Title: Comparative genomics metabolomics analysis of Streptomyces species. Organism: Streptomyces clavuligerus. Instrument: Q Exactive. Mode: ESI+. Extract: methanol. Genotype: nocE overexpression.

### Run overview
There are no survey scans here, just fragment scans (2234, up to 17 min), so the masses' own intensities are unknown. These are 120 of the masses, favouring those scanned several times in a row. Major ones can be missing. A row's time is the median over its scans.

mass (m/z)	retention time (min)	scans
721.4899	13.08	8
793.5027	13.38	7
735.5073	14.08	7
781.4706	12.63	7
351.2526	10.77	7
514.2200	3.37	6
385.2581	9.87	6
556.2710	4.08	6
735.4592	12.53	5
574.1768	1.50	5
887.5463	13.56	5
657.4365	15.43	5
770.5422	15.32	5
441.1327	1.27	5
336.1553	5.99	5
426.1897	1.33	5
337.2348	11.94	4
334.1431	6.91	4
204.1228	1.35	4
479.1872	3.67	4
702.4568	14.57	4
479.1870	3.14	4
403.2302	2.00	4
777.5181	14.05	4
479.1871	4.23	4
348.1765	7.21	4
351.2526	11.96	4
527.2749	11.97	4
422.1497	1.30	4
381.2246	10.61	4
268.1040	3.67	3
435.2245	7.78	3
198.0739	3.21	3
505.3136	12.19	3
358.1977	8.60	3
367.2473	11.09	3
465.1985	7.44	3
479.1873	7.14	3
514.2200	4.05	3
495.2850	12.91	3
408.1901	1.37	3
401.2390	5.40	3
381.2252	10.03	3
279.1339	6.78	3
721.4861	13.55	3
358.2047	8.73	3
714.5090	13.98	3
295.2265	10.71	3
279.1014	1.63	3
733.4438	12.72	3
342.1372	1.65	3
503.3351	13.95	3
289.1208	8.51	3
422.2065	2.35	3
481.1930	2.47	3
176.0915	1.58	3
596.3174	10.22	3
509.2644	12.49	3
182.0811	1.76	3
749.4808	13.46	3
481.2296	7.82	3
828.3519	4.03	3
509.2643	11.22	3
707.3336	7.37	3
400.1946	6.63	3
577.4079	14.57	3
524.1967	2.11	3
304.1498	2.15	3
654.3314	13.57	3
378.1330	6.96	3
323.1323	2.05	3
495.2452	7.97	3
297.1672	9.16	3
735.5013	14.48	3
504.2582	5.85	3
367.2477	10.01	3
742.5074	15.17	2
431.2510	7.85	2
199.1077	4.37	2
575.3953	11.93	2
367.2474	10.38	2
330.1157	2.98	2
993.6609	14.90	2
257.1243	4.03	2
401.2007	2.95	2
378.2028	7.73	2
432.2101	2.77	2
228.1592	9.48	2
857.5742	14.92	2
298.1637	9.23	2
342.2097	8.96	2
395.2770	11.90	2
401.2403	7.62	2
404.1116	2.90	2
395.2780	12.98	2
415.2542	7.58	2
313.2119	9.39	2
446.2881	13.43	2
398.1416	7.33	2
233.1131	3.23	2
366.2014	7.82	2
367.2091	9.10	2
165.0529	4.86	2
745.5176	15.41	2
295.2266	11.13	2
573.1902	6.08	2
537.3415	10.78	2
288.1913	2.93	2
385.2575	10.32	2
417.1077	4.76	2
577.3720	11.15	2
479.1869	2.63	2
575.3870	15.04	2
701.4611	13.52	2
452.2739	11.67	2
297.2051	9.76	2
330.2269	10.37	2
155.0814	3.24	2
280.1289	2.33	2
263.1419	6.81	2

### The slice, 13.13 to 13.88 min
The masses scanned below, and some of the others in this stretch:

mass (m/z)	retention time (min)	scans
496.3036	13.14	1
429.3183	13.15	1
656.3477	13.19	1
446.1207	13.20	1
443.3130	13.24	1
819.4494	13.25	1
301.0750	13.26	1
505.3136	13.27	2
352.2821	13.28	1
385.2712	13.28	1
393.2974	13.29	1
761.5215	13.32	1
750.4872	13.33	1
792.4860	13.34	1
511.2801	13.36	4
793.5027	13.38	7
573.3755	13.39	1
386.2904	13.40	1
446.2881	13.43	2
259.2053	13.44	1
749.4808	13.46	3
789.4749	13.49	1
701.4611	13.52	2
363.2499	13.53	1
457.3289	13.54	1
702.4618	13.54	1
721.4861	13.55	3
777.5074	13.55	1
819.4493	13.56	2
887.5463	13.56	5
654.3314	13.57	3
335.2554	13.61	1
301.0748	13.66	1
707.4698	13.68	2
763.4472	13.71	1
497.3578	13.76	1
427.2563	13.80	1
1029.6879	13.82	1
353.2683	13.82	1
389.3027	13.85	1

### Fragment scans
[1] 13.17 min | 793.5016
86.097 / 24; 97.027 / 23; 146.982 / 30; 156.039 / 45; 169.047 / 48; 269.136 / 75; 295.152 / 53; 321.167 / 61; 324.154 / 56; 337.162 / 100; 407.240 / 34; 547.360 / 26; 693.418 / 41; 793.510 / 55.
Small ions: 86.097 C5H12N+.

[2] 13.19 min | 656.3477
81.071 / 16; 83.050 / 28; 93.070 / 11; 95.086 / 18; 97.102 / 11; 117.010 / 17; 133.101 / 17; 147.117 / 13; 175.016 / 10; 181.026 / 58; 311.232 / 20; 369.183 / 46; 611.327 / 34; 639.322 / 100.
Neutral losses: NH3 to 639.322, CH3NO to 611.327. Small ions: 147.117 C11H15+, 133.101 C10H13+, 97.102 C7H13+, 95.086 C7H11+, 93.070 C7H9+, 83.050 C5H7O+, 81.071 C6H9+.

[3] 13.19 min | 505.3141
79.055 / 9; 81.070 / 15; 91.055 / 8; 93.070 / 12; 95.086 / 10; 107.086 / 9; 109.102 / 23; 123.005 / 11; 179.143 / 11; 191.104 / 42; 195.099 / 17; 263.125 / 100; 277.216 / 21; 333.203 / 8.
Small ions: 109.102 C8H13+, 107.086 C8H11+, 95.086 C7H11+, 93.070 C7H9+, 91.055 C7H7+, 81.070 C6H9+, 79.055 C6H7+. Tentative formulas, best first: C27H46NaO7+ 0.14.

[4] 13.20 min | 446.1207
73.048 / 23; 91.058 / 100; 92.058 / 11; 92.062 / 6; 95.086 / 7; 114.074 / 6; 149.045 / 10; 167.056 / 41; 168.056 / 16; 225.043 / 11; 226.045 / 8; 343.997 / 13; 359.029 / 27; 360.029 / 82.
Reads as siloxane background ion. Estimated probability 0.95.

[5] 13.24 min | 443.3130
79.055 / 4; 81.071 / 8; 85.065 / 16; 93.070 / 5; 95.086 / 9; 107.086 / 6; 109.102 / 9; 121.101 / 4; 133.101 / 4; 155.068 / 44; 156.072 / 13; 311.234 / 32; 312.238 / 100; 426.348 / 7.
Small ions: 109.102 C8H13+, 107.086 C8H11+, 95.086 C7H11+, 85.065 C5H9O+, 81.071 C6H9+.

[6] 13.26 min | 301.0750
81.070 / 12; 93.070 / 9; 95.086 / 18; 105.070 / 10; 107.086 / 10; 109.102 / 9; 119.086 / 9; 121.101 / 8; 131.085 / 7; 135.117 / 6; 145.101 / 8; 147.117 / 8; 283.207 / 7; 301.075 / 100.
Small ions: 147.117 C11H15+, 145.101 C11H13+, 135.117 C10H15+, 131.085 C10H11+, 121.101 C9H13+, 119.086 C9H11+, 109.102 C8H13+, 107.086 C8H11+, 105.070 C8H9+, 95.086 C7H11+, 93.070 C7H9+, 81.070 C6H9+.

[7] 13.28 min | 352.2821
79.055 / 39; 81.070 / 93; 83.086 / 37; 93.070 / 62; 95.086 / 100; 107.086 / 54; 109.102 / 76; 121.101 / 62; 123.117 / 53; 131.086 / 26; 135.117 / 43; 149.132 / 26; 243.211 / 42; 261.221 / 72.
Small ions: 149.132 C11H17+, 135.117 C10H15+, 131.086 C10H11+, 123.117 C9H15+, 121.101 C9H13+, 109.102 C8H13+, 107.086 C8H11+, 95.086 C7H11+, 93.070 C7H9+, 83.086 C6H11+, 81.070 C6H9+, 79.055 C6H7+.

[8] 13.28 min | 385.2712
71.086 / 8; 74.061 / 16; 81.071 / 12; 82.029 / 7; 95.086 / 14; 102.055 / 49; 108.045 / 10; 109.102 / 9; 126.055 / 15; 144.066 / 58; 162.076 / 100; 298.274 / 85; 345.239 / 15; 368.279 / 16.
Small ions: 144.066 C6H10NO3+, 126.055 C6H8NO2+, 109.102 C8H13+, 108.045 C6H6NO+, 102.055 C4H8NO2+, 95.086 C7H11+, 82.029 C4H4NO+, 81.071 C6H9+, 74.061 C3H8NO+.

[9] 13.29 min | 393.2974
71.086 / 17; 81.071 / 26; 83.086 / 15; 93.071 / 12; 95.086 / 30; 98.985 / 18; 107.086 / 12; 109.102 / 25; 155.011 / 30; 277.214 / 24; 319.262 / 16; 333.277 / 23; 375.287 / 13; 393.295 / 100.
Neutral losses: H2O to 375.287, C2H4O2 to 333.277. Small ions: 109.102 C8H13+, 107.086 C8H11+, 95.086 C7H11+, 93.071 C7H9+, 83.086 C6H11+, 71.086 C5H11+.

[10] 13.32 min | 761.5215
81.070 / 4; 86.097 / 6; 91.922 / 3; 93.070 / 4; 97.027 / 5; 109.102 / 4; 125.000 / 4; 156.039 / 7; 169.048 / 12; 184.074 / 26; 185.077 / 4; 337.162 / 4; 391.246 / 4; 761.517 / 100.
Small ions: 109.102 C8H13+, 93.070 C7H9+, 86.097 C5H12N+, 81.070 C6H9+.

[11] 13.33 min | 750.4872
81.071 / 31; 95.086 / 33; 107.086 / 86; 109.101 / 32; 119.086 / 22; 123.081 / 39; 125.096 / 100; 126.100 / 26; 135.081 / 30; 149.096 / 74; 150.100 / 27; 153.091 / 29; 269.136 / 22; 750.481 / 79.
Tentative composition C42H69O11+. What was isolated is the M+1 isotope of that ion. Estimated probability 0.59.

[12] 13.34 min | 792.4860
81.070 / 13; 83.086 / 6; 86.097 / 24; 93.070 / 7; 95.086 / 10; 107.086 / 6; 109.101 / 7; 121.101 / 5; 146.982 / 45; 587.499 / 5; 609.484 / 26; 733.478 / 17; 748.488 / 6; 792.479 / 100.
Small ions: 121.101 C9H13+, 109.101 C8H13+, 107.086 C8H11+, 95.086 C7H11+, 93.070 C7H9+, 86.097 C5H12N+, 83.086 C6H11+, 81.070 C6H9+.

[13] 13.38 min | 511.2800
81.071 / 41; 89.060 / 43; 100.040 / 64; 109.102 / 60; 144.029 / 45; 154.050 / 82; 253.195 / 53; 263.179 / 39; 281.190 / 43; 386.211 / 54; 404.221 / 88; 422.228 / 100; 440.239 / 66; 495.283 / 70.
Ion C29H39N2O6+, likely [M+H]+ of C29H38N2O6; structure open. A better scan would help confirm this. Estimated probability 0.88.
Fragment ions: 81.071 C6H9+; 100.040 C4H6NO2+; 109.102 C8H13+; 144.029 C5H6NO4+; 154.050 C7H8NO3+; 253.195 C19H25+; 263.179 C20H23+; 281.190 C20H25O+; 386.211 C26H28NO2+; 404.221 C23H32O6+•

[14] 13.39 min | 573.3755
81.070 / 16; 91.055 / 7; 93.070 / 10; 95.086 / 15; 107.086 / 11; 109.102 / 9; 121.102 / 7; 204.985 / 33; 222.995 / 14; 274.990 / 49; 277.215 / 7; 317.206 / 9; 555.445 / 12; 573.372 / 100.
Small ions: 121.102 C9H13+, 109.102 C8H13+, 107.086 C8H11+, 95.086 C7H11+, 93.070 C7H9+, 91.055 C7H7+, 81.070 C6H9+.

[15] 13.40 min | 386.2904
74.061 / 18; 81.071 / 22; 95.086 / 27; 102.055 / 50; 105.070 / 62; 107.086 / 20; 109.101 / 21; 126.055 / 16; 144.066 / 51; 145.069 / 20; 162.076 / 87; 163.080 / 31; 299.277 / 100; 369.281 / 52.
Tentative composition C21H40NO5+. Estimated probability 0.63.
Fragment ions: 74.061 C3H8NO+; 81.071 C6H9+; 95.086 C7H11+; 102.055 C4H8NO2+; 105.070 C8H9+; 107.086 C8H11+; 109.101 C8H13+; 126.055 C6H8NO2+; 144.066 C6H10NO3+; 162.076 C6H12NO4+

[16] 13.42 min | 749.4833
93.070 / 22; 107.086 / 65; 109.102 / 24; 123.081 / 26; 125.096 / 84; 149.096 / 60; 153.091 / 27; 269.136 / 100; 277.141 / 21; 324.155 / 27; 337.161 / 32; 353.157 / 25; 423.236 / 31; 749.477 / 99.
Small ions: 149.096 C10H13O+, 125.096 C8H13O+, 123.081 C8H11O+, 109.102 C8H13+, 107.086 C8H11+, 93.070 C7H9+.

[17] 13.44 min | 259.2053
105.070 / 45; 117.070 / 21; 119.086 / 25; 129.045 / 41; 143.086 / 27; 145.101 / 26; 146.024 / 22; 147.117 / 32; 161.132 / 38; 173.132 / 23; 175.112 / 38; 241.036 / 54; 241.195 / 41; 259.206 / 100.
Ion formula C18H27O+; adduct and structure open. Estimated probability 1.00. Likely class: Fatty Acyls.
Fragment ions: 105.070 C8H9+; 117.070 C9H9+; 119.086 C9H11+; 143.086 C11H11+; 145.101 C11H13+; 147.117 C11H15+; 161.132 C12H17+ loss of C6H10O; 173.132 C13H17+ loss of C5H10O; 175.112 C12H15O+ loss of C6H12; 241.195 C18H25+ loss of H2O; 259.206 C18H27O+ (precursor)

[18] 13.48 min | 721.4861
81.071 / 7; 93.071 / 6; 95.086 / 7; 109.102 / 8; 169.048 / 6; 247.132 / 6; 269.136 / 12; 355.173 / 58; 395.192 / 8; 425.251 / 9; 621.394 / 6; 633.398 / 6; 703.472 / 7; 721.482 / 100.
Small ions: 109.102 C8H13+, 93.071 C7H9+, 81.071 C6H9+.

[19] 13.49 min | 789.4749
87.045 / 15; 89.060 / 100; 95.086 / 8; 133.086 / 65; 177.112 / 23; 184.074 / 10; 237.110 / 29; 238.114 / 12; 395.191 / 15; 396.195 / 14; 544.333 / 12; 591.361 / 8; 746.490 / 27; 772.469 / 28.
Ion C42H70NaO12+, likely [M+Na]+ of C42H70O12; structure open. This ion alone may not settle the call. Estimated probability 0.79.
Fragment ions: 87.045 C4H7O2+; 95.086 C7H11+; 237.110 C11H18NaO4+; 396.195 C24H28O5+•

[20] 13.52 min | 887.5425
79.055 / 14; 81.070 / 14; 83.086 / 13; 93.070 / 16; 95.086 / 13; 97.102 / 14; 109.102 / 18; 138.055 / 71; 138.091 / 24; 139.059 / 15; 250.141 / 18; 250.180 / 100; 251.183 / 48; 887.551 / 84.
Small ions: 138.055 C7H8NO2+, 109.102 C8H13+, 97.102 C7H13+, 95.086 C7H11+, 93.070 C7H9+, 83.086 C6H11+, 81.070 C6H9+, 79.055 C6H7+.

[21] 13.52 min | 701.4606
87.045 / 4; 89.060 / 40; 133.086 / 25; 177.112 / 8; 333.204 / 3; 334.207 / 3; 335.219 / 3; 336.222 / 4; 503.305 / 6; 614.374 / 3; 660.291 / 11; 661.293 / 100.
Small ions: 133.086 C6H13O3+, 89.060 C4H9O2+.

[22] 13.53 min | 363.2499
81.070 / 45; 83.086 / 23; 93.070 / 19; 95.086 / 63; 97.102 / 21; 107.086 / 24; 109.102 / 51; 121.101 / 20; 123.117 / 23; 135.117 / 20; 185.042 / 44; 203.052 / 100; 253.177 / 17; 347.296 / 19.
Small ions: 135.117 C10H15+, 123.117 C9H15+, 121.101 C9H13+, 109.102 C8H13+, 107.086 C8H11+, 97.102 C7H13+, 95.086 C7H11+, 93.070 C7H9+, 83.086 C6H11+, 81.070 C6H9+.

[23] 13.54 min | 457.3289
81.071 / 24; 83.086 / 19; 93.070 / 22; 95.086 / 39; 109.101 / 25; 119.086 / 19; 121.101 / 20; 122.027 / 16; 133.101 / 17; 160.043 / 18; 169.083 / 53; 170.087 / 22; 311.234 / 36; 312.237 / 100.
Small ions: 133.101 C10H13+, 121.101 C9H13+, 119.086 C9H11+, 109.101 C8H13+, 95.086 C7H11+, 93.070 C7H9+, 83.086 C6H11+.

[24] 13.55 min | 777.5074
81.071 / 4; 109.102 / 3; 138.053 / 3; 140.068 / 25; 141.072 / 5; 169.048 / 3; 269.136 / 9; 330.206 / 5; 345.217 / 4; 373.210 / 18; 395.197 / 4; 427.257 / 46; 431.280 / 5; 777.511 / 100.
No annotation.

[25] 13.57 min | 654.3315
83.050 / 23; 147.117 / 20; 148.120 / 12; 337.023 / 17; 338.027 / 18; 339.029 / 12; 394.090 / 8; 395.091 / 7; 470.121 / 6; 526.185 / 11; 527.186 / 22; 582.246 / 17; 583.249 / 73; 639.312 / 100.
Tentative composition C33H54NO8P2+. A better scan would help confirm this. Estimated probability 0.76.
Fragment ions: 83.050 C5H7O+; 147.117 C11H15+; 337.023 C11H15O8P2+; 338.027 C18H12O3P2+•; 527.186 C24H35NO8P2+•; 583.249 C28H43NO8P2+•; 639.312 C32H51NO8P2+•

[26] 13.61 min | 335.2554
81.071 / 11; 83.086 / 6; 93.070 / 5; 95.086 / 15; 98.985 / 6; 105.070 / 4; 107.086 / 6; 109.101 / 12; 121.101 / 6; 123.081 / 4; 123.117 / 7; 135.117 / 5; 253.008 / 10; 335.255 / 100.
Small ions: 135.117 C10H15+, 123.117 C9H15+, 123.081 C8H11O+, 121.101 C9H13+, 109.101 C8H13+, 107.086 C8H11+, 105.070 C8H9+, 95.086 C7H11+, 93.070 C7H9+, 83.086 C6H11+, 81.071 C6H9+.

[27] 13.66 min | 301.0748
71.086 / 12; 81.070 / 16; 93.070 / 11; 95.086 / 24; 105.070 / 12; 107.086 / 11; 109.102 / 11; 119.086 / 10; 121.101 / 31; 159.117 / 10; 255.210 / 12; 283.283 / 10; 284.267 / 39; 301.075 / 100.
Tentative composition C14H13N4O2S+. A better scan would help confirm this.

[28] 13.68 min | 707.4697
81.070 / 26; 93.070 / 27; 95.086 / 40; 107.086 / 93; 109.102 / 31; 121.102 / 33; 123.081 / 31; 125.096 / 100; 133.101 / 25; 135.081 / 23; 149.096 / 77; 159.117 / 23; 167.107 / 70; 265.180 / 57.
Ion formula C40H67O10+; adduct and structure open. Estimated probability 0.93.
Fragment ions: 81.070 C6H9+; 93.070 C7H9+; 95.086 C7H11+; 107.086 C8H11+; 109.102 C8H13+; 121.102 C9H13+; 123.081 C8H11O+; 125.096 C8H13O+; 133.101 C10H13+; 135.081 C9H11O+; 149.096 C10H13O+; 159.117 C12H15+; 167.107 C10H15O2+; 265.180 C16H25O3+

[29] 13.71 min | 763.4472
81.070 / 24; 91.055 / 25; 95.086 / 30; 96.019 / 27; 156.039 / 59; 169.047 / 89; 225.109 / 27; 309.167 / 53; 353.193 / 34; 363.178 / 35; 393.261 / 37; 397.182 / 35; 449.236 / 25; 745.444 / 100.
Small ions: 95.086 C7H11+, 91.055 C7H7+, 81.070 C6H9+.

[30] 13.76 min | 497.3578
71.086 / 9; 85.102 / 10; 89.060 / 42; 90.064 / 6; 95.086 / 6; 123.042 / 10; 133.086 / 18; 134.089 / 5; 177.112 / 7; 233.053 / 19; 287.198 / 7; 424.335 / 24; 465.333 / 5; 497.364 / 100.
Neutral losses: CH4O to 465.333. Small ions: 133.086 C6H13O3+, 95.086 C7H11+, 89.060 C4H9O2+, 85.102 C6H13+, 71.086 C5H11+.

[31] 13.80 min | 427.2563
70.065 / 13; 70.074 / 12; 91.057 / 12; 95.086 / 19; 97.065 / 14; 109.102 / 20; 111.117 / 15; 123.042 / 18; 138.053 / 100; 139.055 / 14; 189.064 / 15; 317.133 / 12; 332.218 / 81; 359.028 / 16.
Tentative composition C20H35N4O6+. The call may need more than this one scan. Estimated probability 0.61.
Fragment ions: 70.065 C4H8N+; 95.086 C7H11+; 97.065 C6H9O+; 109.102 C8H13+; 111.117 C8H15+; 123.042 C5H5N3O+•; 332.218 C15H30N3O5+ loss of C5H5NO

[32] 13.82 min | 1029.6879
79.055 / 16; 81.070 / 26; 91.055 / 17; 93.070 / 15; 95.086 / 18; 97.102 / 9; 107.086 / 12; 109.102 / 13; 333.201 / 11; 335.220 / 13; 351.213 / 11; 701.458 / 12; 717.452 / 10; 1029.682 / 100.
Small ions: 109.102 C8H13+, 107.086 C8H11+, 97.102 C7H13+, 95.086 C7H11+, 93.070 C7H9+, 91.055 C7H7+, 81.070 C6H9+, 79.055 C6H7+.

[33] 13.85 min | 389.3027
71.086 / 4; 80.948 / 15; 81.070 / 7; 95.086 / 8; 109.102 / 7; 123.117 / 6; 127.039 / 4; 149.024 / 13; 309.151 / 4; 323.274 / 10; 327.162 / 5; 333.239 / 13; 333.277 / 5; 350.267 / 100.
Small ions: 123.117 C9H15+, 109.102 C8H13+, 95.086 C7H11+, 81.070 C6H9+.

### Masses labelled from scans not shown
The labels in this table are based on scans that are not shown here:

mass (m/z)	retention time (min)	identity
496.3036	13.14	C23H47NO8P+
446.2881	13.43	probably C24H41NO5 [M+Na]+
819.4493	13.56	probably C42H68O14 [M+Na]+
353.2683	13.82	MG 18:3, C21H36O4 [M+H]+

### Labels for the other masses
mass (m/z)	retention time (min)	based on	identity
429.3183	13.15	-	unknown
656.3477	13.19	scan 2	unknown
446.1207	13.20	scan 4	probably a siloxane background ion
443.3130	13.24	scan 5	unknown
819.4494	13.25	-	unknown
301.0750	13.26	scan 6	unknown
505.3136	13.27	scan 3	unknown
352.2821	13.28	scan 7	unknown
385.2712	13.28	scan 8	unknown
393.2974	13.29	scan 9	unknown
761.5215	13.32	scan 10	unknown
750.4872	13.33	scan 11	perhaps an isotope peak of C42H69O11+
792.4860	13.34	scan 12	unknown
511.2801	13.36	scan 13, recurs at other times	probably C29H38N2O6 [M+H]+ (perhaps background, or a peak's tail)
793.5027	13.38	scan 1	unknown
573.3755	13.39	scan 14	unknown
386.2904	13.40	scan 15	tentatively C21H40NO5+
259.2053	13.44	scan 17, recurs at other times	C18H27O+ (perhaps background, or a peak's tail)
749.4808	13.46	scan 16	unknown
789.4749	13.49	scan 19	probably C42H70O12 [M+Na]+
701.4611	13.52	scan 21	unknown
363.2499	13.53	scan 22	unknown
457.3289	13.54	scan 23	unknown
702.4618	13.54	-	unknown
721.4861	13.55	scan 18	unknown
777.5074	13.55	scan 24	unknown
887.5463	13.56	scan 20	unknown
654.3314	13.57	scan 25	tentatively C33H54NO8P2+
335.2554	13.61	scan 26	unknown
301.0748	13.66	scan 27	tentatively C14H13N4O2S+
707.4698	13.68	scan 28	C40H67O10+
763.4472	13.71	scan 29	unknown
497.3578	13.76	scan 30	unknown
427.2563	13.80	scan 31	tentatively C20H35N4O6+
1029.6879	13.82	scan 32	unknown
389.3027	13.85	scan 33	unknown